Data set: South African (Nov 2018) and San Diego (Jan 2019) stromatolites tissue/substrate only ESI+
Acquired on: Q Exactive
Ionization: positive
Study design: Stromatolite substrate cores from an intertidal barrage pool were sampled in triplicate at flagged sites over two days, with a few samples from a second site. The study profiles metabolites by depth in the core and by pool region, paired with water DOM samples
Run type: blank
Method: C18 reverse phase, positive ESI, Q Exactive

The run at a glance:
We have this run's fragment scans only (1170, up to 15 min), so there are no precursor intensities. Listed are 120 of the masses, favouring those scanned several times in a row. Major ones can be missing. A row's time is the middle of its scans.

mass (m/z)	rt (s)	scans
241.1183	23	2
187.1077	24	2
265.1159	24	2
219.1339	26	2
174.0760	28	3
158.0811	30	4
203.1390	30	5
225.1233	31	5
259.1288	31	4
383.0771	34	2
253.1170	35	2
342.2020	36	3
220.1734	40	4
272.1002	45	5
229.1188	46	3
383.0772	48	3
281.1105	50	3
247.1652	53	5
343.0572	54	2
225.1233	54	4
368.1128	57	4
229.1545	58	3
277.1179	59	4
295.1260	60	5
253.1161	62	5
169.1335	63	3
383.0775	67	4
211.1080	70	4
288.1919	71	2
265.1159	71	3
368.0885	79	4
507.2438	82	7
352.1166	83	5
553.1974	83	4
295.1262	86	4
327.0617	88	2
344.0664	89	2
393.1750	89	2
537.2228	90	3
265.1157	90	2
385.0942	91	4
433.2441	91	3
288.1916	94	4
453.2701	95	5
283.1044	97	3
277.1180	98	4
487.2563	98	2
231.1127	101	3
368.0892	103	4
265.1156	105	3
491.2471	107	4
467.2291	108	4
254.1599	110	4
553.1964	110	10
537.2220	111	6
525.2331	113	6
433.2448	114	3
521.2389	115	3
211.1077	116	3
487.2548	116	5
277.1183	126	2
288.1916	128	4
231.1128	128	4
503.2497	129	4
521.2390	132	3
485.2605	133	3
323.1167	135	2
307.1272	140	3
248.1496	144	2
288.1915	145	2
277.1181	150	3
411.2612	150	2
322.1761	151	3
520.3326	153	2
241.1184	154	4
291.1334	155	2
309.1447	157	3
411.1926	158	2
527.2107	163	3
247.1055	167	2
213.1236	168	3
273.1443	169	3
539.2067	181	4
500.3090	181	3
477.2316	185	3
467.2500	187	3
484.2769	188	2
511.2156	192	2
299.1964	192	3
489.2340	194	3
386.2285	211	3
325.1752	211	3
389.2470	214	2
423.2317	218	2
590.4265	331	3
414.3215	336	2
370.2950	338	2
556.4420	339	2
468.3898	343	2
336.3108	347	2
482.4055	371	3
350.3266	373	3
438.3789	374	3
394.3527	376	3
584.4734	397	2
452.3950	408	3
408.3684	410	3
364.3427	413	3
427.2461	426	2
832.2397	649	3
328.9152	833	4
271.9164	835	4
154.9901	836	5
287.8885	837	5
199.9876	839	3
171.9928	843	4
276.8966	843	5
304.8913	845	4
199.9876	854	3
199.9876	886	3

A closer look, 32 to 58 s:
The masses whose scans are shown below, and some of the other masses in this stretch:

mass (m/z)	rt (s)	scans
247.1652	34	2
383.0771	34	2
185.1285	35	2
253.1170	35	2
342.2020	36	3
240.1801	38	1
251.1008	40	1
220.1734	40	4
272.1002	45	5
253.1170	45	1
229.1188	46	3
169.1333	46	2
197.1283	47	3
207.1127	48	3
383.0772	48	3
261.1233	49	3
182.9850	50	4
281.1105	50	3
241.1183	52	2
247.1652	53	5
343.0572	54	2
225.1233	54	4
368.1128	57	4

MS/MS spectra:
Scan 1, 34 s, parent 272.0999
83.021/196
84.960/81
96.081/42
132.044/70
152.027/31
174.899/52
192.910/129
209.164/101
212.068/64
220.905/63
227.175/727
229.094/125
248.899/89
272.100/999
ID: Mass differences fit HNCO to 229.094. Best ion formula, uncertain: C12H15N3NaO3+.

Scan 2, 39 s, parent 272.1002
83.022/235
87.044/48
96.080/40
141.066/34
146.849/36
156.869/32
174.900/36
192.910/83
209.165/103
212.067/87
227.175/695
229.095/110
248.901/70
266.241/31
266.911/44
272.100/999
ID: Mass differences fit HNCO to 229.095. Best ion formula, uncertain: C12H15N3NaO3+.

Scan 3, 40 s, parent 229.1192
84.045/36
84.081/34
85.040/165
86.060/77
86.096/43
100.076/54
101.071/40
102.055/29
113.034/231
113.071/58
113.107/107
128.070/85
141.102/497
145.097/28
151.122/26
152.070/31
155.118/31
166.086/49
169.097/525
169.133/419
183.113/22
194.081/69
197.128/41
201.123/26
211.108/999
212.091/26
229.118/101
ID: Ion C10H17N2O4+, likely [M+H]+ of C10H16N2O4; structure open. Confidence 0.94. Class: Carboxylic acids and derivatives.
Candidates for C10H16N2O4 [M+H]+, with the chance of each:
  CC(C)CC1NC(=O)C(CC(=O)O)NC1=O (20%)
  2-(5-butan-2-yl-3,6-dioxopiperazin-2-yl)acetic acid, CCC(C)C1NC(=O)C(CC(=O)O)NC1=O (in silico) (4%)
  something else (76%)

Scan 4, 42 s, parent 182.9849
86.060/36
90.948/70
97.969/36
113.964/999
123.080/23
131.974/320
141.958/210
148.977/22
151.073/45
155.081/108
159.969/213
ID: Reads as inorganic or metal-containing ion. Confidence 0.80.

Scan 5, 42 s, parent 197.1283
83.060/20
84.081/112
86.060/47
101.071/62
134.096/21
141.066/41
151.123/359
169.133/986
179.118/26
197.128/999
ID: The ion is C10H17N2O2+. Possibly formed in the source. Confidence 1.00.

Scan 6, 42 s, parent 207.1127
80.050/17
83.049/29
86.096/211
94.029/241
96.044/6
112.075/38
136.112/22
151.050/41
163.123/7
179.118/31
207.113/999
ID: The ion is C11H15N2O2+. Confidence 1.00. Class: Carboxylic acids and derivatives.

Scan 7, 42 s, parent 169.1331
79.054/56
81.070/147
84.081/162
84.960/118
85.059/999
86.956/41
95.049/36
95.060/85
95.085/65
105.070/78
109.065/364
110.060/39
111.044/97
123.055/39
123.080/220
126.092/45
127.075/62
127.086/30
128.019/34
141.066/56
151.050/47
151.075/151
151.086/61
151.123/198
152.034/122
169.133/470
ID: Mass differences fit H2O to 151.123. Best ion formula, uncertain: C9H17N2O+.

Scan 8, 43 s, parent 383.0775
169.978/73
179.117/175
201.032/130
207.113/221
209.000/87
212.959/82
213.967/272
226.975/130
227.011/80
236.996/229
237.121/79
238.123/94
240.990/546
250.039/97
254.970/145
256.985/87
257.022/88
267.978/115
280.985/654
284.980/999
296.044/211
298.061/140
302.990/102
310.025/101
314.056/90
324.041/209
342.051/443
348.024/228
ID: Probably not a sample metabolite as such: iron adduct ion, FeC16H23O7+. Confidence 0.81.

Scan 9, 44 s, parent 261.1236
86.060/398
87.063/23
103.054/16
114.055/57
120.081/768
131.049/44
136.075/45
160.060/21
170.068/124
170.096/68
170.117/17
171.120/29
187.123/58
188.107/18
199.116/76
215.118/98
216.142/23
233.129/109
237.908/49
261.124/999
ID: Diagnostic: 120.081 phenylalanine immonium. [M+H]+ of C14H16N2O3. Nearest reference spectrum cyclo(-L-Phe-D-6-Hyp), O=C1C(Cc2ccccc2)NC(=O)C2(O)CCCN12; the fit is partial, so an isomer is as likely. Ambiguous: cyclo(Phe-4-Hyp) (O=C1NC(Cc2ccccc2)C(=O)N2CC(O)CC12) fits too.

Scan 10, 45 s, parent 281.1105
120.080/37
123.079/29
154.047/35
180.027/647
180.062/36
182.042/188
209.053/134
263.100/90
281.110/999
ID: Mass differences fit H2O to 263.100. Fragment formulas: 263.100 C11H16N2NaO4+, 209.053 C7H10N2NaO4+, 182.042 C6H9NNaO4+, 180.027 C6H7NNaO4+. Ion C11H18N2NaO5+, likely [M+Na]+ of C11H18N2O5; structure open. Confidence 0.73.

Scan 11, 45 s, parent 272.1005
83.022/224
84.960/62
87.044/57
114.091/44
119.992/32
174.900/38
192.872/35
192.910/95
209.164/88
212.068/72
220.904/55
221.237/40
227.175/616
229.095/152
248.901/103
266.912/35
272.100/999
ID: Mass differences fit HNCO to 229.095. Best ion formula, uncertain: C12H15N3NaO3+.

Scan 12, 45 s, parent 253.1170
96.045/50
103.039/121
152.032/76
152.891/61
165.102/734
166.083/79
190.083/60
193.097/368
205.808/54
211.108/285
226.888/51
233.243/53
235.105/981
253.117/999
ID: Low-mass fragments fit 165.102 C9H13N2O+, 103.039 C4H7O3+, 96.045 C5H6NO+. Tentative formulas, best first: C10H18N2NaO4+ 0.09. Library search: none.

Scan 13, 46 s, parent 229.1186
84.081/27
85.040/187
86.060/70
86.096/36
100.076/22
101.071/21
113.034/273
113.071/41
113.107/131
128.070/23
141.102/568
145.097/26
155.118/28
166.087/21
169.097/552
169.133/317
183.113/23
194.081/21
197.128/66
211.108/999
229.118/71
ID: Ion C10H17N2O4+, likely [M+H]+ of C10H16N2O4; structure open. Confidence 0.93.
Candidates for C10H16N2O4 [M+H]+, with the chance of each:
  CC(C)CC1NC(=O)C(CC(=O)O)NC1=O (17%)
  2-(5-butan-2-yl-3,6-dioxopiperazin-2-yl)acetic acid, CCC(C)C1NC(=O)C(CC(=O)O)NC1=O (in silico) (4%)
  something else (79%)

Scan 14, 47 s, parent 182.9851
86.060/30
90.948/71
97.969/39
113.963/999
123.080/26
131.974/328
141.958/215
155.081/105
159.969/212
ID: Reads as inorganic or metal-containing ion. Confidence 0.80.

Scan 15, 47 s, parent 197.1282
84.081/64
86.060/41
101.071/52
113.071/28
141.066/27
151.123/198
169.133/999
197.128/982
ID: Assigned product ions: 169.133 C9H17N2O+, 151.123 C9H15N2+, 101.071 C4H9N2O+, 84.081 C5H10N+. The ion is C10H17N2O2+. Possibly formed in the source. Confidence 1.00.

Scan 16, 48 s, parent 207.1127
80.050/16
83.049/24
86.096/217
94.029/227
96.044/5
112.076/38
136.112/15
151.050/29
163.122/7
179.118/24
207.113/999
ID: Peaks explained: 94.029 C5H4NO+, 86.096 C5H12N+. The ion is C11H15N2O2+. Confidence 1.00. Class: Carboxylic acids and derivatives.

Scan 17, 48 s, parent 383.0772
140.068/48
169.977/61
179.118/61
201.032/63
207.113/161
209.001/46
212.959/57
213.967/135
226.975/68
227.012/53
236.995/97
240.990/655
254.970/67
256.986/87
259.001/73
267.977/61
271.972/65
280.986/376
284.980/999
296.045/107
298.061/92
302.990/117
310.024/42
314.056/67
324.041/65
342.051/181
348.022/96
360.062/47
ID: Probably not a sample metabolite as such: iron adduct ion, FeC16H23O7+. Confidence 0.81.

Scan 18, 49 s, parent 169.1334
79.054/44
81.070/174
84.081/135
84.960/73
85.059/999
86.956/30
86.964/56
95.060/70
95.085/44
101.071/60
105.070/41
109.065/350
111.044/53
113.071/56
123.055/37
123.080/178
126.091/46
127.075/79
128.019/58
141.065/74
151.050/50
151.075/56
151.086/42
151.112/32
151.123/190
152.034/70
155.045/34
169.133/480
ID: Mass differences fit H2O to 151.123. Best ion formula, uncertain: C9H17N2O+. Confidence 0.65.

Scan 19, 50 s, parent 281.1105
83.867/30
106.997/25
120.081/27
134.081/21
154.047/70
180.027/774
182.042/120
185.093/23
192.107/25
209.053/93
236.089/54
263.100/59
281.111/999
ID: Ion C11H18N2NaO5+, likely [M+Na]+ of C11H18N2O5; structure open. Confidence 0.74.

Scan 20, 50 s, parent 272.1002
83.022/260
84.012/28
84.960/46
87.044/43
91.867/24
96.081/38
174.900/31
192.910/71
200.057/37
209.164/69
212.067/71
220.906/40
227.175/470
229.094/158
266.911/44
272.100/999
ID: Mass differences fit HNCO to 229.094. Assigned product ions: 229.094 C11H14N2NaO2+, 96.081 C6H10N+, 87.044 C4H7O2+. Best ion formula, uncertain: C12H15N3NaO3+.

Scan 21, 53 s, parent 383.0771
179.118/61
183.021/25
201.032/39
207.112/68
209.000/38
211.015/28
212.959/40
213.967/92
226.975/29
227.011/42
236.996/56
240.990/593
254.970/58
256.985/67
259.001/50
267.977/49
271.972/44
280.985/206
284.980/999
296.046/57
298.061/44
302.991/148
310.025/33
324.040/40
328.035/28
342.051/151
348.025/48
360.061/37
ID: Probably not a sample metabolite as such: iron adduct ion, FeC16H23O7+. Confidence 0.81.

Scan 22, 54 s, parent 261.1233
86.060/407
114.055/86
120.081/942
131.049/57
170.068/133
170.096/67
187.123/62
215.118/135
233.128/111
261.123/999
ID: Marker ions: 120.081 phenylalanine immonium. [M+H]+ of C14H16N2O3. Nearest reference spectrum cyclo(-L-Phe-D-6-Hyp), c1cccc(CC2NC(=O)C3(O)CCCN3C2=O)c1; the fit is partial, so an isomer is as likely. Alternative with the same formula: cyclo(Phe-4-Hyp) (O=C1NC(Cc2ccccc2)C(=O)N2CC(O)CC12). Class: Organic acids and derivatives > Carboxylic acids and derivatives.

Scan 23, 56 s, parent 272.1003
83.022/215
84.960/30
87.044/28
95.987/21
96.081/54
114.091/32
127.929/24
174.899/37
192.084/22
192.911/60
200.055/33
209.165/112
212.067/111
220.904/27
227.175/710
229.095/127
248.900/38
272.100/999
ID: Mass differences fit HNCO to 229.095. Best ion formula, uncertain: C12H15N3NaO3+.

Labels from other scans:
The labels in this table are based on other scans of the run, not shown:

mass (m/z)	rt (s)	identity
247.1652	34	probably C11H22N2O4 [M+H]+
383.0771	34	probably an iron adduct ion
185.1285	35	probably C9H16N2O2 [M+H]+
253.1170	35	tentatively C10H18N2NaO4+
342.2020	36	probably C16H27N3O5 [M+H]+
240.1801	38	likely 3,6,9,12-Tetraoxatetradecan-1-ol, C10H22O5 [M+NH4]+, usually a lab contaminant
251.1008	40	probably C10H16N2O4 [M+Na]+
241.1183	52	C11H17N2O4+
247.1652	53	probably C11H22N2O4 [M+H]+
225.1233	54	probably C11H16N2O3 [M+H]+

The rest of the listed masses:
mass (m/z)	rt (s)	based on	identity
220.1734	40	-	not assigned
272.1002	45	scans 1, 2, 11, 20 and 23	tentatively C12H15N3NaO3+
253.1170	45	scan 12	not assigned
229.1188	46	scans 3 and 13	probably C10H16N2O4 [M+H]+
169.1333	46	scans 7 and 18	tentatively C9H17N2O+
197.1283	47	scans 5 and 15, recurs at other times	C10H17N2O2+ (perhaps background, or a peak's tail)
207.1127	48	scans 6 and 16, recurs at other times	C11H15N2O2+ (perhaps background, or a peak's tail)
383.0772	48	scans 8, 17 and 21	probably an iron adduct ion
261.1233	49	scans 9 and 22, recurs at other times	tentatively cyclo(-L-Phe-D-6-Hyp) or an isomer, C14H16N2O3 [M+H]+ (perhaps background, or a peak's tail)
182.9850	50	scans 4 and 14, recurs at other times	probably an inorganic or metal-containing ion (perhaps background, or a peak's tail)
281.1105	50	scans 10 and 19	probably C11H18N2O5 [M+Na]+
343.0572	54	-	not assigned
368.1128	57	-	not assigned